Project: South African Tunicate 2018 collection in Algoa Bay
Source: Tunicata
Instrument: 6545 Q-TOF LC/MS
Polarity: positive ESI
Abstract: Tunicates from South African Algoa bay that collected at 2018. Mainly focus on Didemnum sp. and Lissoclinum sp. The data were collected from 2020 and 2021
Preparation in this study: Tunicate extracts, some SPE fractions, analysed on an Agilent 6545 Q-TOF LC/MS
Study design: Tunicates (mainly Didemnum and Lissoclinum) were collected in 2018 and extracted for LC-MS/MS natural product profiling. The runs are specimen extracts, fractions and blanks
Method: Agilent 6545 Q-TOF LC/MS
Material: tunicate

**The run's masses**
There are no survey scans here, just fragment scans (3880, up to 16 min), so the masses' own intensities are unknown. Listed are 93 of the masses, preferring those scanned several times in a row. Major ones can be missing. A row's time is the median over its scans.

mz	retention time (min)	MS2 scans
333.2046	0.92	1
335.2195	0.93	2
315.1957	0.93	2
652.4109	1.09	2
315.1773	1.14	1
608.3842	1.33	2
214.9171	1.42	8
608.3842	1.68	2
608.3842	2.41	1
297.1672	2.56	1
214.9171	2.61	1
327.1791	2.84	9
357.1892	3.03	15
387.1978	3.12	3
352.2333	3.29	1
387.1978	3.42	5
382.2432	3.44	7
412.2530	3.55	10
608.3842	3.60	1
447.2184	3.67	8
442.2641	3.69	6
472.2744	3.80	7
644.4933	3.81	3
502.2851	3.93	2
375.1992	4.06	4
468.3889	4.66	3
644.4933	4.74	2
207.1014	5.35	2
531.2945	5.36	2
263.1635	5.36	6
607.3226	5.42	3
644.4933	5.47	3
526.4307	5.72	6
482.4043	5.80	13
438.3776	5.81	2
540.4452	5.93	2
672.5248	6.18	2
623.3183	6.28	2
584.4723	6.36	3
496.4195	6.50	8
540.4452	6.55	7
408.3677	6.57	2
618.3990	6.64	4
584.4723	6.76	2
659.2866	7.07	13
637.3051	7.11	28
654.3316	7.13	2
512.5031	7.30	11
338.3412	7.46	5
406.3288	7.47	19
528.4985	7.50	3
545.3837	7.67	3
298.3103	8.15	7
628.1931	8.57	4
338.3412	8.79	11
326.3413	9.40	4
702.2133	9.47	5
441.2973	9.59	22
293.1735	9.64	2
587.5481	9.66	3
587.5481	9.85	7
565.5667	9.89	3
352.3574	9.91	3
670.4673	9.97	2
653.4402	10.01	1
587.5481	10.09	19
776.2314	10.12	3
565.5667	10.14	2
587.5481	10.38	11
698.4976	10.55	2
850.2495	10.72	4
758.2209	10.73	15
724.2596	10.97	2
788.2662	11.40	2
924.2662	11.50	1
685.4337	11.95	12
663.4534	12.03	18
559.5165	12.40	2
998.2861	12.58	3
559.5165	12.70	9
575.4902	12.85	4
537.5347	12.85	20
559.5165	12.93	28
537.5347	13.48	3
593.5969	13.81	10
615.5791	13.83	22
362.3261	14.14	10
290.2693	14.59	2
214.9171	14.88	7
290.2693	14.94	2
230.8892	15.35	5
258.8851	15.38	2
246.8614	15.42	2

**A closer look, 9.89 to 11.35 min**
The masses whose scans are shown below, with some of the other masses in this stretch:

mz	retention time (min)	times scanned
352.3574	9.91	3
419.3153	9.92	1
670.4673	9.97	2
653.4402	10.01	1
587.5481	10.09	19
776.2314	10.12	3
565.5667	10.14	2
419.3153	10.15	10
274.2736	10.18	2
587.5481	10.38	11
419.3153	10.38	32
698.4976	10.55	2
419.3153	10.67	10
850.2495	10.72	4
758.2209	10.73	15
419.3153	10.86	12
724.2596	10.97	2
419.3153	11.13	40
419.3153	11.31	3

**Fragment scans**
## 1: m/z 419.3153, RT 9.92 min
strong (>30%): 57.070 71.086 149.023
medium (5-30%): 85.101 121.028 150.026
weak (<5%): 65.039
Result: Level 2: Diisononyl phthalate | C26H42O4 | [M+H]+ | c1(C(=O)OCCCCCCC(C)C)ccccc1C(=O)OCCCCCCC(C)C Stereochemistry is not determined.
Assigned peaks:
- 149.023: C8H5O3+
- 121.028: C7H5O2+
- 85.101: C6H13+
- 71.086: C5H11+
- 57.070: C4H9+

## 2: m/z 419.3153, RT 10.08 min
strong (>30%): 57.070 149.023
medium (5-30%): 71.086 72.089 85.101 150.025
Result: [M+H]+, C26H42O4, C(=O)(OCCCCCCC(C)C)c1ccccc1C(=O)OCCCCCCC(C)C, Diisononyl phthalate [level 2] Alternative with the same formula: Maxacalcitol (C=C1C(=CC=C2CCCC3(C)C2CCC3C(C)OCCC(C)(C)O)CC(O)CC1O).
Assigned peaks:
- 149.023: C8H5O3+
- 85.101: C6H13+
- 71.086: C5H11+
- 57.070: C4H9+

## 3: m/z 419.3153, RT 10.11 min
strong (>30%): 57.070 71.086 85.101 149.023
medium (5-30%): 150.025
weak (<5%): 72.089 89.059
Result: C26H43O4+ fits the precursor's mass; [M+H]+ of C26H42O4. Structure not assigned.
Assigned peaks:
- 149.023: C8H5O3+
- 85.101: C6H13+
- 71.086: C5H11+
- 57.070: C4H9+

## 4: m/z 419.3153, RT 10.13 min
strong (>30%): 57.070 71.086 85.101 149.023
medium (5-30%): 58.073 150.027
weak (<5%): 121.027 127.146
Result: Best formula C26H42O4 as [M+H]+; not identified further.
Assigned peaks:
- 149.023: C8H5O3+
- 121.027: C7H5O2+
- 85.101: C6H13+
- 71.086: C5H11+
- 57.070: C4H9+

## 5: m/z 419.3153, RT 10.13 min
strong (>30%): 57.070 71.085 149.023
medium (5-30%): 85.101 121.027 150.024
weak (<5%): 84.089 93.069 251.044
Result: C26H42O4, seen as [M+H]+. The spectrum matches Diisononyl phthalate, CC(C)CCCCCCOC(=O)c1ccccc1C(=O)OCCCCCCC(C)C (MSI level 2). A positional isomer or stereoisomer could give the same spectrum.
Assigned peaks:
- 149.023: C8H5O3+
- 121.027: C7H5O2+
- 85.101: C6H13+
- 71.085: C5H11+
- 57.070: C4H9+

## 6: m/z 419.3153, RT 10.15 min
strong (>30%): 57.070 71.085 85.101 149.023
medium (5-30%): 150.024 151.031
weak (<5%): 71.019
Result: Neutral formula C26H42O4 ([M+H]+); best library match Diisononyl phthalate, SMILES CC(C)CCCCCCOC(=O)c1ccccc1C(=O)OCCCCCCC(C)C. Regioisomers cannot be ruled out by MS2.
Assigned peaks:
- 149.023: C8H5O3+
- 85.101: C6H13+
- 71.085: C5H11+
- 57.070: C4H9+

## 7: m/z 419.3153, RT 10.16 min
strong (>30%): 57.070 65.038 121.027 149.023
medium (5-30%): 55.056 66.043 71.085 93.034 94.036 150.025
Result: Level 2: Diisononyl phthalate | C26H42O4 | [M+H]+ | CC(C)CCCCCCOC(=O)c1ccccc1C(=O)OCCCCCCC(C)C Stereochemistry is not determined.
Assigned peaks:
- 149.023: C8H5O3+
- 93.034: C6H5O+
- 71.085: C5H11+
- 65.038: C5H5+
- 57.070: C4H9+

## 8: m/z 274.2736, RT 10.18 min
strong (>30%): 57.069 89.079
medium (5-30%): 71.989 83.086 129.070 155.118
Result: The ion is C16H36NO2+. Estimated probability 0.97.
Assigned peaks:
- 83.086: C6H11+
- 57.069: C4H9+

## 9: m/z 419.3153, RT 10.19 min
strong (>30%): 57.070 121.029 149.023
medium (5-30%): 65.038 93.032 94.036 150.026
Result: Putatively Diisononyl phthalate (C26H42O4, [M+H]+): CC(C)CCCCCCOC(=O)c1ccccc1C(=O)OCCCCCCC(C)C Regioisomers cannot be ruled out by MS2.
Assigned peaks:
- 149.023: C8H5O3+
- 121.029: C7H5O2+
- 65.038: C5H5+
- 57.070: C4H9+

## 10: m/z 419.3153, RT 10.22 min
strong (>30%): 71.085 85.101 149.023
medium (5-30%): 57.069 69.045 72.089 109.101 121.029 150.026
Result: Putatively Diisononyl phthalate (C26H42O4, [M+H]+): CC(C)CCCCCCOC(=O)c1ccccc1C(=O)OCCCCCCC(C)C Stereochemistry is not determined.
Assigned peaks:
- 149.023: C8H5O3+
- 121.029: C7H5O2+
- 85.101: C6H13+
- 71.085: C5H11+
- 57.069: C4H9+

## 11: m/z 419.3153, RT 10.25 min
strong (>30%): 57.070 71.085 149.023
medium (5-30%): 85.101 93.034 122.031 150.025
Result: Neutral formula C26H42O4 ([M+H]+); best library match Diisononyl phthalate, SMILES CC(C)CCCCCCOC(=O)c1ccccc1C(=O)OCCCCCCC(C)C. Isomers are not excluded.
Assigned peaks:
- 149.023: C8H5O3+
- 93.034: C6H5O+
- 71.085: C5H11+
- 57.070: C4H9+

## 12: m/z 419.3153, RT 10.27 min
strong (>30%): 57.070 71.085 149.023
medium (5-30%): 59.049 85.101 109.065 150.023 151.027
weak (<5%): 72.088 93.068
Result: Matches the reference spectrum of Diisononyl phthalate. Formula C26H42O4, ion [M+H]+, structure CC(C)CCCCCCOC(=O)c1ccccc1C(=O)OCCCCCCC(C)C. Stereochemistry is not determined.
Assigned peaks:
- 149.023: C8H5O3+
- 85.101: C6H13+
- 71.085: C5H11+
- 57.070: C4H9+

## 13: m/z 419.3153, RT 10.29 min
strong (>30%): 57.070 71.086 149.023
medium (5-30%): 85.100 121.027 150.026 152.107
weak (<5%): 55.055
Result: [M+H]+ of Diisononyl phthalate (C26H42O4); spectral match. CC(C)CCCCCCOC(=O)c1ccccc1C(=O)OCCCCCCC(C)C No standard was run, so an isomer is possible.
Assigned peaks:
- 149.023: C8H5O3+
- 85.100: C6H13+
- 71.086: C5H11+
- 57.070: C4H9+

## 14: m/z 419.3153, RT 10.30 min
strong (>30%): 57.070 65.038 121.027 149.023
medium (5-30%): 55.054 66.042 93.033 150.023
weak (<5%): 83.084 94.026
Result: C26H42O4, seen as [M+H]+. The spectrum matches Diisononyl phthalate, CC(C)CCCCCCOC(=O)c1ccccc1C(=O)OCCCCCCC(C)C (MSI level 2). Stereochemistry is not determined.
Assigned peaks:
- 149.023: C8H5O3+
- 93.033: C6H5O+
- 65.038: C5H5+
- 57.070: C4H9+

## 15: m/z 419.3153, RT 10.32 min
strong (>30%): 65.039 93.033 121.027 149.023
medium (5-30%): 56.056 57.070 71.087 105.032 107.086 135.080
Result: Diisononyl phthalate, C26H42O4, [M+H]+, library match (level 2). SMILES C(CCCCCC(C)C)OC(=O)c1ccccc1C(=O)OCCCCCCC(C)C Isomers are not excluded.
Assigned peaks:
- 149.023: C8H5O3+
- 121.027: C7H5O2+
- 93.033: C6H5O+
- 65.039: C5H5+
- 57.070: C4H9+

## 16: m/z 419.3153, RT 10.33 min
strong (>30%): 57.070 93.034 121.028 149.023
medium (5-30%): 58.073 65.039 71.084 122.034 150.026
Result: Neutral formula C26H42O4 ([M+H]+); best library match Diisononyl phthalate, SMILES CC(C)CCCCCCOC(=O)c1ccccc1C(=O)OCCCCCCC(C)C. Isomers are not excluded.
Assigned peaks:
- 149.023: C8H5O3+
- 121.028: C7H5O2+
- 93.034: C6H5O+
- 65.039: C5H5+
- 57.070: C4H9+

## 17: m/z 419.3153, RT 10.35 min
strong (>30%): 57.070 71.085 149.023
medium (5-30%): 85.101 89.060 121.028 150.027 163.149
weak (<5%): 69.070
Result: Level 2: Diisononyl phthalate | C26H42O4 | [M+H]+ | CC(C)CCCCCCOC(=O)c1ccccc1C(=O)OCCCCCCC(C)C Regioisomers cannot be ruled out by MS2.
Assigned peaks:
- 149.023: C8H5O3+
- 121.028: C7H5O2+
- 85.101: C6H13+
- 71.085: C5H11+
- 57.070: C4H9+

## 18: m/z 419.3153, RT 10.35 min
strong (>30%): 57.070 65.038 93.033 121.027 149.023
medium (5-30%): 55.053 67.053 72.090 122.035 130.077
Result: C26H42O4, seen as [M+H]+. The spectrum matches Diisononyl phthalate, CC(C)CCCCCCOC(=O)c1ccccc1C(=O)OCCCCCCC(C)C (MSI level 2). Isomers are not excluded.
Assigned peaks:
- 149.023: C8H5O3+
- 93.033: C6H5O+
- 65.038: C5H5+
- 57.070: C4H9+

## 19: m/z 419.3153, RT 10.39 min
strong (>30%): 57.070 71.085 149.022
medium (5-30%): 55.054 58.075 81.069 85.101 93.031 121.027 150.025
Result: [M+H]+, C26H42O4, O=C(OCCCCCCC(C)C)c1ccccc1C(=O)OCCCCCCC(C)C, Diisononyl phthalate [level 2] Regioisomers cannot be ruled out by MS2.
Assigned peaks:
- 149.022: C8H5O3+
- 85.101: C6H13+
- 71.085: C5H11+
- 57.070: C4H9+

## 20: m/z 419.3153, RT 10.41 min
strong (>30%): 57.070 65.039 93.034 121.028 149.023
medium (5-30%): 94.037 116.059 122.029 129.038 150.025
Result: [M+H]+ of C26H42O4. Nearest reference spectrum Diisononyl phthalate, C(C)(C)CCCCCCOC(=O)c1ccccc1C(=O)OCCCCCCC(C)C; the fit is partial, so an isomer is as likely.
Assigned peaks:
- 149.023: C8H5O3+
- 121.028: C7H5O2+
- 93.034: C6H5O+
- 65.039: C5H5+
- 57.070: C4H9+

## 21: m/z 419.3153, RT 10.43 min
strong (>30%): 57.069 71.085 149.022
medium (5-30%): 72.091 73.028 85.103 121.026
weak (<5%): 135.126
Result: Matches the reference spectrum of Diisononyl phthalate. Formula C26H42O4, ion [M+H]+, structure CC(C)CCCCCCOC(=O)c1ccccc1C(=O)OCCCCCCC(C)C. Isomers are not excluded.
Assigned peaks:
- 149.022: C8H5O3+
- 71.085: C5H11+
- 57.069: C4H9+

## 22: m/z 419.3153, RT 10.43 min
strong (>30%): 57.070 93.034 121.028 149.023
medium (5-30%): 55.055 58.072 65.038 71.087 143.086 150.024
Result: Diisononyl phthalate, C26H42O4, [M+H]+, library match (level 2). SMILES CC(C)CCCCCCOC(=O)c1ccccc1C(=O)OCCCCCCC(C)C Stereochemistry is not determined.
Assigned peaks:
- 149.023: C8H5O3+
- 121.028: C7H5O2+
- 93.034: C6H5O+
- 65.038: C5H5+
- 57.070: C4H9+

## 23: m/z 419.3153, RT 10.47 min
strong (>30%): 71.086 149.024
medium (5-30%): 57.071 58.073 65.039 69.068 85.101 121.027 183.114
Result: Putatively Diisononyl phthalate (C26H42O4, [M+H]+): CC(C)CCCCCCOC(=O)c1ccccc1C(=O)OCCCCCCC(C)C No standard was run, so an isomer is possible.
Assigned peaks:
- 149.024: C8H5O3+
- 85.101: C6H13+
- 71.086: C5H11+
- 57.071: C4H9+

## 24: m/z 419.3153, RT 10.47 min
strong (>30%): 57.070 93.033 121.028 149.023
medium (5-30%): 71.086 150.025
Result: Neutral formula C26H42O4 ([M+H]+); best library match Diisononyl phthalate, SMILES CC(C)CCCCCCOC(=O)c1ccccc1C(=O)OCCCCCCC(C)C. Regioisomers cannot be ruled out by MS2.
Assigned peaks:
- 149.023: C8H5O3+
- 121.028: C7H5O2+
- 93.033: C6H5O+
- 71.086: C5H11+
- 57.070: C4H9+

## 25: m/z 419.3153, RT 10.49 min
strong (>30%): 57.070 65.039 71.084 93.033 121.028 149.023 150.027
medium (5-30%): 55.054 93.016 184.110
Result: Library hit: Diisononyl phthalate; C26H42O4; [M+H]+; C(=O)(OCCCCCCC(C)C)c1ccccc1C(=O)OCCCCCCC(C)C. A positional isomer or stereoisomer could give the same spectrum.
Assigned peaks:
- 149.023: C8H5O3+
- 121.028: C7H5O2+
- 93.033: C6H5O+
- 65.039: C5H5+
- 57.070: C4H9+

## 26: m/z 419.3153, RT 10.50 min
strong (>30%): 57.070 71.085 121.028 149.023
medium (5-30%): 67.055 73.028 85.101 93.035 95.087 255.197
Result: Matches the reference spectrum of Diisononyl phthalate. Formula C26H42O4, ion [M+H]+, structure CC(C)CCCCCCOC(=O)c1ccccc1C(=O)OCCCCCCC(C)C. Isomers are not excluded.
Assigned peaks:
- 149.023: C8H5O3+
- 121.028: C7H5O2+
- 85.101: C6H13+
- 71.085: C5H11+
- 57.070: C4H9+

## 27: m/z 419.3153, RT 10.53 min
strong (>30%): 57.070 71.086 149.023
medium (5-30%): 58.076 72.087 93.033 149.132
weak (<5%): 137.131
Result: Putatively Diisononyl phthalate (C26H42O4, [M+H]+): CC(C)CCCCCCOC(=O)c1ccccc1C(=O)OCCCCCCC(C)C Stereochemistry is not determined.
Assigned peaks:
- 149.023: C8H5O3+
- 93.033: C6H5O+
- 71.086: C5H11+
- 57.070: C4H9+

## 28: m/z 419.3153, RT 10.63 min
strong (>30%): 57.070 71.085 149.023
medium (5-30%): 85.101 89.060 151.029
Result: Putatively Diisononyl phthalate (C26H42O4, [M+H]+): C(CCCCOC(=O)c1ccccc1C(=O)OCCCCCCC(C)C)CC(C)C The spectrum does not separate it from Maxacalcitol (C=C1C(=CC=C2CCCC3(C)C2CCC3C(C)OCCC(C)(C)O)CC(O)CC1O).
Assigned peaks:
- 149.023: C8H5O3+
- 85.101: C6H13+
- 71.085: C5H11+
- 57.070: C4H9+

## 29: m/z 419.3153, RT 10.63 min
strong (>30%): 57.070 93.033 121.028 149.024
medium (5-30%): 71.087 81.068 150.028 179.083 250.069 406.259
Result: Diisononyl phthalate, C26H42O4, [M+H]+, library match (level 2). SMILES CC(C)CCCCCCOC(=O)c1ccccc1C(=O)OCCCCCCC(C)C Regioisomers cannot be ruled out by MS2.
Assigned peaks:
- 149.024: C8H5O3+
- 121.028: C7H5O2+
- 93.033: C6H5O+
- 57.070: C4H9+

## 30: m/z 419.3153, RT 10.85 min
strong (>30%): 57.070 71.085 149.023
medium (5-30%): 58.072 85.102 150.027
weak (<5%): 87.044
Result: C26H43O4+ fits the precursor's mass; [M+H]+ of C26H42O4. Structure not assigned.
Assigned peaks:
- 149.023: C8H5O3+
- 87.044: C4H7O2+
- 85.102: C6H13+
- 71.085: C5H11+
- 57.070: C4H9+

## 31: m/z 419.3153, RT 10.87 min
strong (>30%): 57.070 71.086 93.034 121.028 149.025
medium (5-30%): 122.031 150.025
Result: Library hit: Diisononyl phthalate; C26H42O4; [M+H]+; CC(C)CCCCCCOC(=O)c1ccccc1C(=O)OCCCCCCC(C)C. A positional isomer or stereoisomer could give the same spectrum.
Assigned peaks:
- 121.028: C7H5O2+
- 71.086: C5H11+
- 57.070: C4H9+

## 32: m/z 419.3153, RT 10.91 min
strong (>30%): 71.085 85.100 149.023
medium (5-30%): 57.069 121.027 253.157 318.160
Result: [M+H]+ of Diisononyl phthalate (C26H42O4); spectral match. CC(C)CCCCCCOC(=O)c1ccccc1C(=O)OCCCCCCC(C)C The isomer Maxacalcitol (C=C1C(=CC=C2CCCC3(C)C2CCC3C(C)OCCC(C)(C)O)CC(O)CC1O) fits about as well.
Assigned peaks:
- 149.023: C8H5O3+
- 85.100: C6H13+
- 71.085: C5H11+
- 57.069: C4H9+

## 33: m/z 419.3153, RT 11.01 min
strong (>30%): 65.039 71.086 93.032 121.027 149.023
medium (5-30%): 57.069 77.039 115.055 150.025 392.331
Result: Level 2: Diisononyl phthalate | C26H42O4 | [M+H]+ | CC(C)CCCCCCOC(=O)c1ccccc1C(=O)OCCCCCCC(C)C Regioisomers cannot be ruled out by MS2.
Assigned peaks:
- 149.023: C8H5O3+
- 71.086: C5H11+
- 65.039: C5H5+

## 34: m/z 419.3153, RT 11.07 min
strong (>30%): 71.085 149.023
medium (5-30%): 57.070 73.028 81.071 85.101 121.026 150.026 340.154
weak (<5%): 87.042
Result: C26H43O4+; most likely C26H42O4 as [M+H]+. No structure assigned. Estimated probability 0.96.
Assigned peaks:
- 149.023: C8H5O3+
- 85.101: C6H13+
- 81.071: C6H9+
- 73.028: C3H5O2+
- 71.085: C5H11+
- 57.070: C4H9+

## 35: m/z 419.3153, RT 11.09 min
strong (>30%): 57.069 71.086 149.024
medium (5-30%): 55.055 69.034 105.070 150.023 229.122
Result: The ion is best explained as C26H43O4+.
Assigned peaks:
- 229.122: C15H17O2+
- 149.024: C8H5O3+
- 105.070: C8H9+
- 71.086: C5H11+
- 69.034: C4H5O+
- 57.069: C4H9+

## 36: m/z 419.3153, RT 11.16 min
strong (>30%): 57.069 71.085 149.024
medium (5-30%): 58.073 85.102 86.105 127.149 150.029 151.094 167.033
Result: C26H42O4, seen as [M+H]+. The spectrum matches Bis(3,5,5-trimethylhexyl) phthalate, CC(CCOC(=O)c1ccccc1C(=O)OCCC(C)CC(C)(C)C)CC(C)(C)C (MSI level 2). The isomer Diisononyl phthalate (CC(C)CCCCCCOC(=O)c1ccccc1C(=O)OCCCCCCC(C)C) fits about as well.
Assigned peaks:
- 149.024: C8H5O3+
- 85.102: C6H13+
- 71.085: C5H11+
- 57.069: C4H9+

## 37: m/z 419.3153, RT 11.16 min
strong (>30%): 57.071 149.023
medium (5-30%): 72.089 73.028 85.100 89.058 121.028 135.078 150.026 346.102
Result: C26H43O4+; most likely C26H42O4 as [M+H]+. No structure assigned. Estimated probability 0.95.
Assigned peaks:
- 149.023: C8H5O3+
- 121.028: C7H5O2+
- 73.028: C3H5O2+

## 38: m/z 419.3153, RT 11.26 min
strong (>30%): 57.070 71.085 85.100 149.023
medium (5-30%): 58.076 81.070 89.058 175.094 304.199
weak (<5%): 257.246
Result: Level 4: C26H43O4+.
Assigned peaks:
- 257.246: C16H33O2+
- 149.023: C8H5O3+
- 85.100: C6H13+
- 81.070: C6H9+
- 71.085: C5H11+
- 57.070: C4H9+

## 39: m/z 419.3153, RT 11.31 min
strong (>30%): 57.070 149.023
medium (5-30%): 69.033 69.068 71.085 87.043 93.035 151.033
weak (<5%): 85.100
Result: C26H43O4+; most likely C26H42O4 as [M+H]+. No structure assigned. Estimated probability 0.95. Class: Benzene and substituted derivatives.
Assigned peaks:
- 149.023: C8H5O3+
- 87.043: C4H7O2+
- 85.100: C6H13+
- 71.085: C5H11+
- 69.033: C4H5O+
- 57.070: C4H9+

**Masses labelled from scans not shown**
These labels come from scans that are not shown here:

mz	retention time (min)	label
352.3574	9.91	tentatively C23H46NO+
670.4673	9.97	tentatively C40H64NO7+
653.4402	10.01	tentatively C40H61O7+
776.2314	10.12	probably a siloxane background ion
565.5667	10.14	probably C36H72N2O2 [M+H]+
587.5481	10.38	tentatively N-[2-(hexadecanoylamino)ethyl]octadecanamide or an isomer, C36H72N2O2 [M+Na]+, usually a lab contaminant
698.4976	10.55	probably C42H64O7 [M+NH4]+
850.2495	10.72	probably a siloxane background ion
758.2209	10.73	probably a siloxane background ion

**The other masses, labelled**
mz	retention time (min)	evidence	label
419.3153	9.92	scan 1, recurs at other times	putatively Diisononyl phthalate or an isomer, C26H42O4 [M+H]+, usually a lab contaminant (perhaps background, or a peak's tail)
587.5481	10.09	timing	probably [M+Na]+ of the molecule that gives 565.5667 (C36H72N2O2)
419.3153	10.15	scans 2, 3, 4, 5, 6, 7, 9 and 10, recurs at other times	putatively Diisononyl phthalate or an isomer, C26H42O4 [M+H]+, usually a lab contaminant (perhaps background, or a peak's tail)
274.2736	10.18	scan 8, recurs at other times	C16H36NO2+ (perhaps background, or a peak's tail)
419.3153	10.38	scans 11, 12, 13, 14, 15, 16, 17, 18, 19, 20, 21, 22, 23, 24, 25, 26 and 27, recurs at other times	putatively Diisononyl phthalate or an isomer, C26H42O4 [M+H]+, usually a lab contaminant (perhaps background, or a peak's tail)
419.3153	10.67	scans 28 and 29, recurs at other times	putatively Diisononyl phthalate or an isomer, C26H42O4 [M+H]+, usually a lab contaminant (perhaps background, or a peak's tail)
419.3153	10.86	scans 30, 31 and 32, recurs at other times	putatively Diisononyl phthalate or an isomer, C26H42O4 [M+H]+, usually a lab contaminant (perhaps background, or a peak's tail)
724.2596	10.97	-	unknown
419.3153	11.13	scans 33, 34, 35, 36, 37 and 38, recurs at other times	putatively Diisononyl phthalate or an isomer, C26H42O4 [M+H]+, usually a lab contaminant (perhaps background, or a peak's tail)
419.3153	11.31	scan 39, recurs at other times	probably C26H42O4 [M+H]+ (perhaps background, or a peak's tail)

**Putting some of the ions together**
- At 10.14 min, 2 masses probably come from one molecule, C36H72N2O2: 565.5667 [M+H]+ and 587.5481 [M+Na]+.